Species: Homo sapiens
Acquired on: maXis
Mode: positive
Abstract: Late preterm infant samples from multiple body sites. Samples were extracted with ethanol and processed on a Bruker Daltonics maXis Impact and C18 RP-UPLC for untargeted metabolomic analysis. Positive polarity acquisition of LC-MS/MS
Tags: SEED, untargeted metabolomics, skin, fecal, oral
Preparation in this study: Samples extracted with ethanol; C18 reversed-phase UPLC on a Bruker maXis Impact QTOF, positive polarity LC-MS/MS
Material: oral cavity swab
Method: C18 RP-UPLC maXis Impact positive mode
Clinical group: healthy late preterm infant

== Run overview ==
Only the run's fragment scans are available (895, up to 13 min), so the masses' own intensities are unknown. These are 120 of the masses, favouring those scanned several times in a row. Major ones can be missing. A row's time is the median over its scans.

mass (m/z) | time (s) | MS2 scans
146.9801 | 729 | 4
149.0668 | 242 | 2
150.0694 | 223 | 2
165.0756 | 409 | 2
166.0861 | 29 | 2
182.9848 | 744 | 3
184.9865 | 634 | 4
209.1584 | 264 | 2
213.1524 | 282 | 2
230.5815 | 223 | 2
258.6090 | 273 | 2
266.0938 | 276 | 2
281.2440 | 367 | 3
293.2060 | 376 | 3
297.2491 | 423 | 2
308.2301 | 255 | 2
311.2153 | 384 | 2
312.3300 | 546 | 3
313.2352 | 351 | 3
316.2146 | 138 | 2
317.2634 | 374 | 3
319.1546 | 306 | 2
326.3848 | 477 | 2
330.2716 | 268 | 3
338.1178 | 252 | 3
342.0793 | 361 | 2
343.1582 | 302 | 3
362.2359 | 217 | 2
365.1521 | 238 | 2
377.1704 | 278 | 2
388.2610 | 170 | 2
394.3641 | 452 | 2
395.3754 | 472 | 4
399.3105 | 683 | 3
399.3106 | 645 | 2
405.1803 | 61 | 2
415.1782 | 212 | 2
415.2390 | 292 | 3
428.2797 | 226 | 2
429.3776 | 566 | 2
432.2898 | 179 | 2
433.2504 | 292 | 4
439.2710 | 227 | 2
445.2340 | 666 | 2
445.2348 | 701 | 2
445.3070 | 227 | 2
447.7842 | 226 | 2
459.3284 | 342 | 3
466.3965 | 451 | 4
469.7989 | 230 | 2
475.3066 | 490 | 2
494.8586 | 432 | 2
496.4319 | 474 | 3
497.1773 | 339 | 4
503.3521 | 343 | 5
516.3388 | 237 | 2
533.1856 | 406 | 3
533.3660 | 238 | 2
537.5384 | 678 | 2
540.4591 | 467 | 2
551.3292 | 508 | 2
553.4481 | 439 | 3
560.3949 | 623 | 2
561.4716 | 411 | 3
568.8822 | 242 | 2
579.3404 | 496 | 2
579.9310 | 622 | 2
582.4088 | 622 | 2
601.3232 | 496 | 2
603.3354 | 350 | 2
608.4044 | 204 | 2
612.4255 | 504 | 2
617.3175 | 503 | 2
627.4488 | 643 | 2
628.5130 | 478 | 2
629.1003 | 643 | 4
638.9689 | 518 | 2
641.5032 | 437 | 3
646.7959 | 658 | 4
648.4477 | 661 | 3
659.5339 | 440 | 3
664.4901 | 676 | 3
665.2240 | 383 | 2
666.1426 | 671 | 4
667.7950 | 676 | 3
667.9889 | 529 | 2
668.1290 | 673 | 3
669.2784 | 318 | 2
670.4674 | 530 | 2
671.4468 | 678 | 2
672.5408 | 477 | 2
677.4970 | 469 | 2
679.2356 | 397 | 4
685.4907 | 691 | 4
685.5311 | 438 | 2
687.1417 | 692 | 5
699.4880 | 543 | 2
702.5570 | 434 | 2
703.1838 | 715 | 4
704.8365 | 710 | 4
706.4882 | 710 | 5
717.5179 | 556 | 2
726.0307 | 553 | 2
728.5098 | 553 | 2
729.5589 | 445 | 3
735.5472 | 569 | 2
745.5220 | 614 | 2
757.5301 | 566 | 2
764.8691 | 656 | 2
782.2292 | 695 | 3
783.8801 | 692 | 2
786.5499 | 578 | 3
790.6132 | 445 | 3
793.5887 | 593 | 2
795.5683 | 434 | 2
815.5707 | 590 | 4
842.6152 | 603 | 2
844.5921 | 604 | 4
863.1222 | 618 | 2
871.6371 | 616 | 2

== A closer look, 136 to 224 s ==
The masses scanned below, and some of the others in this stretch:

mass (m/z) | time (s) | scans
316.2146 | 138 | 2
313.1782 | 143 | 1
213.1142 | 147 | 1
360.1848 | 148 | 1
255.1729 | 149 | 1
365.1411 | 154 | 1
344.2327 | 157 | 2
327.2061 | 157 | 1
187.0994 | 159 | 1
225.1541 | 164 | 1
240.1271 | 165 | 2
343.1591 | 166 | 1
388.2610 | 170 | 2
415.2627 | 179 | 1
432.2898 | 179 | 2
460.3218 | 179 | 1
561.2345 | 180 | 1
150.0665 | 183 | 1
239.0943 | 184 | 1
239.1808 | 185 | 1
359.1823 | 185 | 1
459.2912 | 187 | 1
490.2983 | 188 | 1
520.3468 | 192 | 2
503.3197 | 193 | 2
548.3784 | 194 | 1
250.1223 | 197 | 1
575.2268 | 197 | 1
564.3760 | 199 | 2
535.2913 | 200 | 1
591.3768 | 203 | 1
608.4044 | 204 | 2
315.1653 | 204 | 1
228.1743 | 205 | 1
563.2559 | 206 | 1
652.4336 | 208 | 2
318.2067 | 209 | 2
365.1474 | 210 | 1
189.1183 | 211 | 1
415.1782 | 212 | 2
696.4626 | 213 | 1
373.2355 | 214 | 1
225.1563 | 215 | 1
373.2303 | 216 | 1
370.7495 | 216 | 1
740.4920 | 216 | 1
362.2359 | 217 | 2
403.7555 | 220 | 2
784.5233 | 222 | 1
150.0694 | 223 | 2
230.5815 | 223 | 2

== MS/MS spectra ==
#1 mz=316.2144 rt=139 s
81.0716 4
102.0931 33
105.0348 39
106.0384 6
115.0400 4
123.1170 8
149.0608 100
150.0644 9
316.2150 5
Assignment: Likely formula C16H29NO5 ([M+H]+, ion C16H30NO5+). A better scan would help confirm this. Confidence 0.82.
Candidates for C16H29NO5 [M+H]+, with the chance of each: 9% COC(=O)CCC(=O)OCCN1C(C)(C)CC(O)CC1(C)C; 3% CC1(C)CC(OC(=O)CCCC(=O)O)CC(C)(C)N1CCO (in silico); 88% none of these
Peak assignments: 102.0931 = C5H12NO+; 105.0348 = C7H5O+; 115.0400 = C5H7O3+; 123.1170 = C9H15+; 149.0608 = C9H9O2+; 316.2150 = C16H30NO5+ (precursor)

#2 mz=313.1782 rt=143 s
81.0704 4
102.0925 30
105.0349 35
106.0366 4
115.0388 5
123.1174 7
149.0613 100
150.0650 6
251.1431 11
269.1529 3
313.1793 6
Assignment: Ranked ion formulas (unconfirmed): C15H25N2O5+, score 0.18.

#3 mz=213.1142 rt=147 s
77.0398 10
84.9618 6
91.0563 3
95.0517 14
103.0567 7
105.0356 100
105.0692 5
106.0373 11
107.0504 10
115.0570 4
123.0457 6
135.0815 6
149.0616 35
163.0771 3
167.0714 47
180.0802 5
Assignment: Likely formula C11H16O4 ([M+H]+, ion C11H17O4+). Confidence 0.86.
Candidates for C11H16O4 [M+H]+, with the chance of each: 11% 4-(3-hydroxypropyl)-2,6-dimethoxyphenol, COc1cc(CCCO)cc(OC)c1O; 4% 2-[2-hydroxyethoxy(phenyl)methoxy]ethanol, OCCOC(OCCO)c1ccccc1; 85% none of these
Peak assignments: 77.0398 = C6H5+; 105.0356 = C7H5O+; 105.0692 = C8H9+; 107.0504 = C7H7O+; 123.0457 = C7H7O2+; 135.0815 = C9H11O+; 149.0616 = C9H9O2+; 167.0714 = C9H11O3+

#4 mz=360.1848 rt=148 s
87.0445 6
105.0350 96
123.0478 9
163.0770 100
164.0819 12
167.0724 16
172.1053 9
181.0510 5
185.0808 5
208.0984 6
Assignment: Ion formula probably C20H26NO5+. A better scan would help confirm this. Confidence 0.70.
Peak assignments: 87.0445 = C4H7O2+; 105.0350 = C7H5O+; 163.0770 = C10H11O2+; 167.0724 = C9H11O3+; 181.0510 = C9H9O4+; 185.0808 = C9H13O4+; 208.0984 = C11H14NO3+

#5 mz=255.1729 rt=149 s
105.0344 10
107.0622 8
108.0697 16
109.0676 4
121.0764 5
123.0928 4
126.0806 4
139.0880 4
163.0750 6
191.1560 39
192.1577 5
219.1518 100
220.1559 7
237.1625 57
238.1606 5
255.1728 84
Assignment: Likely formula C13H22N2O3 ([M+H]+, ion C13H23N2O3+). Confidence 0.71.
Candidates for C13H22N2O3 [M+H]+, with the chance of each: 11% O=C(O)CCCCCCCCC(O)c1cnc[nH]1 (in silico); 89% none of these
Peak assignments: 105.0344 = C7H5O+; 107.0622 = C6H7N2+; 121.0764 = C7H9N2+; 123.0928 = C7H11N2+; 139.0880 = C7H11N2O+; 163.0750 = C10H11O2+; 191.1560 = C12H19N2+; 219.1518 = C13H19N2O+; 237.1625 = C13H21N2O2+; 255.1728 = C13H23N2O3+ (precursor)

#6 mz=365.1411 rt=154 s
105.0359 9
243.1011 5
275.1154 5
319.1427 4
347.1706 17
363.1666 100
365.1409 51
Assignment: Composition C20H22NaO5+; not identified further. This ion alone may not settle the call. Much of the strong signal is not assigned to this ion.

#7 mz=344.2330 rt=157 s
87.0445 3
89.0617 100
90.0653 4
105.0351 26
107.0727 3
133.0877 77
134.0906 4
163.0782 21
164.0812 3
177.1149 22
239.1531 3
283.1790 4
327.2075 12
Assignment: Ion formula probably C15H30N5O4+. This ion alone may not settle the call. Confidence 0.56.
Peak assignments: 105.0351 = C7H5O+; 283.1790 = C13H23N4O3+

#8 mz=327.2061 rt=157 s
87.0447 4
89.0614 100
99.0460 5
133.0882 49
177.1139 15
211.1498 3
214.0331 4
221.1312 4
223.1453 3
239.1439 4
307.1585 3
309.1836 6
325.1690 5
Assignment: Likely formula C15H26N4O4 ([M+H]+, ion C15H27N4O4+). A better scan would help confirm this. Confidence 0.83.
Candidates for C15H26N4O4 [M+H]+, with the chance of each: 11% CC=C(N)C(=O)N1CCCC1C(=O)NC(CCCCN)C(=O)O (in silico); 89% none of these
Peak assignments: 87.0447 = C4H7O2+; 99.0460 = C5H7O2+

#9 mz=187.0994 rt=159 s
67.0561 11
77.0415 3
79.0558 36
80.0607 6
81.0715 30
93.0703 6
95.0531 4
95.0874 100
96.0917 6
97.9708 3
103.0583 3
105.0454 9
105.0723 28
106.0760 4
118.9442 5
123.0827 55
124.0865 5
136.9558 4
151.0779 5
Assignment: Mass differences fit CH2O2 + H2O to 123.0827. Fragments with one fitting formula: 95.0874 C7H11+, 81.0715 C6H9+, 79.0558 C6H7+, 67.0561 C5H7+.

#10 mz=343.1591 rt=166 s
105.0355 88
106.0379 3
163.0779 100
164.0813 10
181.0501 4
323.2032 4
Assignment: Ranked ion formulas (unconfirmed): C18H23N4OS+, score 0.24.

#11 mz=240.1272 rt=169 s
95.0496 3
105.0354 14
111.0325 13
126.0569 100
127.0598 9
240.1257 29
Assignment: Fragments with one fitting formula: 126.0569 C6H8NO2+. Ranked ion formulas (unconfirmed): C9H22NO4S+, score 0.14.

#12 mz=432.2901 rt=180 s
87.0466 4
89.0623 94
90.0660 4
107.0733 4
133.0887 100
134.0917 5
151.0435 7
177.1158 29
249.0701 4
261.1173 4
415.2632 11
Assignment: Ion formula probably C24H38N3O4+. A better scan would help confirm this. Confidence 0.71.
Peak assignments: 415.2632 = C24H35N2O4+

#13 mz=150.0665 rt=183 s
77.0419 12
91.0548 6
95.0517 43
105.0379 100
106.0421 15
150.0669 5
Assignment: Likely formula C7H7N3O ([M+H]+, ion C7H8N3O+). Much of the strong signal is not assigned to this ion.

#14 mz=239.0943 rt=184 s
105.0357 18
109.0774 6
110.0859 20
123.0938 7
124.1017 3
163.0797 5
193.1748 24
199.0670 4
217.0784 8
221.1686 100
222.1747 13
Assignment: Fragments with one fitting formula: 123.0938 C7H11N2+, 109.0774 C6H9N2+.

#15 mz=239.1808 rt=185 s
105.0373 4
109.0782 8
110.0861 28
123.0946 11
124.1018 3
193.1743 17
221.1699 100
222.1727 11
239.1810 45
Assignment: Mass differences fit H2O to 221.1699, CH2O2 to 193.1743.

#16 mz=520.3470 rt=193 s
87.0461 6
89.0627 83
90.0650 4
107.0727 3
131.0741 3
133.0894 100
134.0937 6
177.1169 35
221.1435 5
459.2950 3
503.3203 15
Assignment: Mass differences fit NH3 to 503.3203. Fragments with one fitting formula: 87.0461 C4H7O2+.

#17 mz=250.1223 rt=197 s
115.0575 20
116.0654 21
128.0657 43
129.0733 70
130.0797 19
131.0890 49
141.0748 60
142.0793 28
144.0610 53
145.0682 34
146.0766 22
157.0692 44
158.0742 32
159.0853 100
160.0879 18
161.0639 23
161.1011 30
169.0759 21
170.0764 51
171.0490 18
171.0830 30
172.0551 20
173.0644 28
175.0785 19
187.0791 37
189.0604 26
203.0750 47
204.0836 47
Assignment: Ranked ion formulas (unconfirmed): C9H20N3O3S+, score 0.16.

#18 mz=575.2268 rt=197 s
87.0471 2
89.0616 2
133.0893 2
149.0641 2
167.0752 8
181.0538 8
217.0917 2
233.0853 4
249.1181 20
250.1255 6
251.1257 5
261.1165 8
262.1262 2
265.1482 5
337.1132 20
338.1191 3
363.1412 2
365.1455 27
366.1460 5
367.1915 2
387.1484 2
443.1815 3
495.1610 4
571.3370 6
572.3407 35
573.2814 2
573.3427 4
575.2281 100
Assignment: Ion formula probably C31H36NaO9+. A better scan would help confirm this. Much of the strong signal is not assigned to this ion.

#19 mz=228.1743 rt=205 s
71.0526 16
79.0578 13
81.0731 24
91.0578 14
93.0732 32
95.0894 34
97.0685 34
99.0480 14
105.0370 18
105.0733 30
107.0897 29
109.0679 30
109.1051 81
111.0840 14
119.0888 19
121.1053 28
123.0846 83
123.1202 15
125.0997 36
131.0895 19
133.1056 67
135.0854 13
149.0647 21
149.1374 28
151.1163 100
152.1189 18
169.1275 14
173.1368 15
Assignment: Unknown.

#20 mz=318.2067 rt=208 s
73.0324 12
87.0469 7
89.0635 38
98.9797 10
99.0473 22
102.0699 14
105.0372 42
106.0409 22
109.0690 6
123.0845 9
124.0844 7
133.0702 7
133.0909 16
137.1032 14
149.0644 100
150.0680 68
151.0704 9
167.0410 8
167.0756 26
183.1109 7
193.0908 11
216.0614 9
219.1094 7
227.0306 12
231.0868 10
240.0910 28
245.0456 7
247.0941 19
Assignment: Composition C19H28NO3+; not identified further. Much of the strong signal is not assigned to this ion.

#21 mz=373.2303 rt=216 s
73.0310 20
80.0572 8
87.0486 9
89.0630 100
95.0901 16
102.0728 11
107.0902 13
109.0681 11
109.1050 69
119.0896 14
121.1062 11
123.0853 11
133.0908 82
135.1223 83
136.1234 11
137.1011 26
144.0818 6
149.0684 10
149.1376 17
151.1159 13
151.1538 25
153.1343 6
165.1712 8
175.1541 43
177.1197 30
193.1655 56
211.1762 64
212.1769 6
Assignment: Mass differences fit C6H10O5 to 211.1762, C6H12O6 to 193.1655.

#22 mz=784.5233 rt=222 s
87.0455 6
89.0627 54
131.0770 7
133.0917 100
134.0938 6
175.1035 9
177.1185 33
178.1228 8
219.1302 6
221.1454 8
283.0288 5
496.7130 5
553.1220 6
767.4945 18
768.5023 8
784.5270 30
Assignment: Mass differences fit NH3 to 767.4945. Fragments with one fitting formula: 87.0455 C4H7O2+.

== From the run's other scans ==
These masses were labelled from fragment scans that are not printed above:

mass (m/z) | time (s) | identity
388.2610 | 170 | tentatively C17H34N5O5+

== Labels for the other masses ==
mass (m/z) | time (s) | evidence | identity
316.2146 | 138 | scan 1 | probably C16H29NO5 [M+H]+
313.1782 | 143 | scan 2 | unknown
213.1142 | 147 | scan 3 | probably C11H16O4 [M+H]+
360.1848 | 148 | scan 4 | tentatively C20H26NO5+
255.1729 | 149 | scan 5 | probably C13H22N2O3 [M+H]+
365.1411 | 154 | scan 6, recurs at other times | probably C20H22NaO5+ (the spectrum may be mixed) (perhaps background, or a peak's tail)
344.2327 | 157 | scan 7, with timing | probably [M+NH4]+ of the molecule that gives 327.2061 (C15H26N4O4)
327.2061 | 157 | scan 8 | probably C15H26N4O4 [M+H]+
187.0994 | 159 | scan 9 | unknown
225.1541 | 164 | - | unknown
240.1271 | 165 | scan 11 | unknown
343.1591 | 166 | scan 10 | unknown
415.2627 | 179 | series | probably a PEG-type polymer or detergent, one of a series 44.026 Da apart in neutral mass
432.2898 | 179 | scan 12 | tentatively C24H38N3O4+
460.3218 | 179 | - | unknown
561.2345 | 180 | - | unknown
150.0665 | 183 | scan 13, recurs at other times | probably C7H7N3O [M+H]+ (the spectrum may be mixed) (perhaps background, or a peak's tail)
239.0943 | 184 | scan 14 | unknown
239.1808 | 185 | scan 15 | unknown
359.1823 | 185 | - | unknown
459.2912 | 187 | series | probably a PEG-type polymer or detergent, one of a series 44.026 Da apart in neutral mass
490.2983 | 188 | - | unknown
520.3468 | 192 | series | probably a PEG-type polymer or detergent, one of a series 44.026 Da apart in neutral mass
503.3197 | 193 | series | probably a PEG-type polymer or detergent, one of a series 44.026 Da apart in neutral mass
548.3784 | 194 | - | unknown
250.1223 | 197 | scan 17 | unknown
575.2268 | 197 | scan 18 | tentatively C31H36NaO9+ (the spectrum may be mixed)
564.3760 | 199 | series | probably a PEG-type polymer or detergent, one of a series 44.026 Da apart in neutral mass
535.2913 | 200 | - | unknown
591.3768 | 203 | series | probably a PEG-type polymer or detergent, one of a series 44.026 Da apart in neutral mass
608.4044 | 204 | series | probably a PEG-type polymer or detergent, one of a series 44.026 Da apart in neutral mass
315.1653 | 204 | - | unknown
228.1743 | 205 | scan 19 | unknown
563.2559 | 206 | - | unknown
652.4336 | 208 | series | probably a PEG-type polymer or detergent, one of a series 44.026 Da apart in neutral mass
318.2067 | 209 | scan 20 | probably C19H28NO3+ (the spectrum may be mixed)
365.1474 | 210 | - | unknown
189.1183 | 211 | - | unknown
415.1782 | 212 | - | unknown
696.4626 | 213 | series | probably a PEG-type polymer or detergent, one of a series 44.026 Da apart in neutral mass
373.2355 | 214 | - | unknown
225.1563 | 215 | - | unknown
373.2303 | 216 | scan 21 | unknown
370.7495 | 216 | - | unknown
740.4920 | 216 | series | probably a PEG-type polymer or detergent, one of a series 44.026 Da apart in neutral mass
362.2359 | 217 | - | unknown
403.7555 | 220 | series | probably a PEG-type polymer or detergent, one of a series 44.026 Da apart in neutral mass
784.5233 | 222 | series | probably a PEG-type polymer or detergent, one of a series 44.026 Da apart in neutral mass
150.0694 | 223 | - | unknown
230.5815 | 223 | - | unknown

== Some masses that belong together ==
- At 157 s, 2 masses probably come from one molecule, C15H26N4O4: 327.2061 [M+H]+ and 344.2327 [M+NH4]+.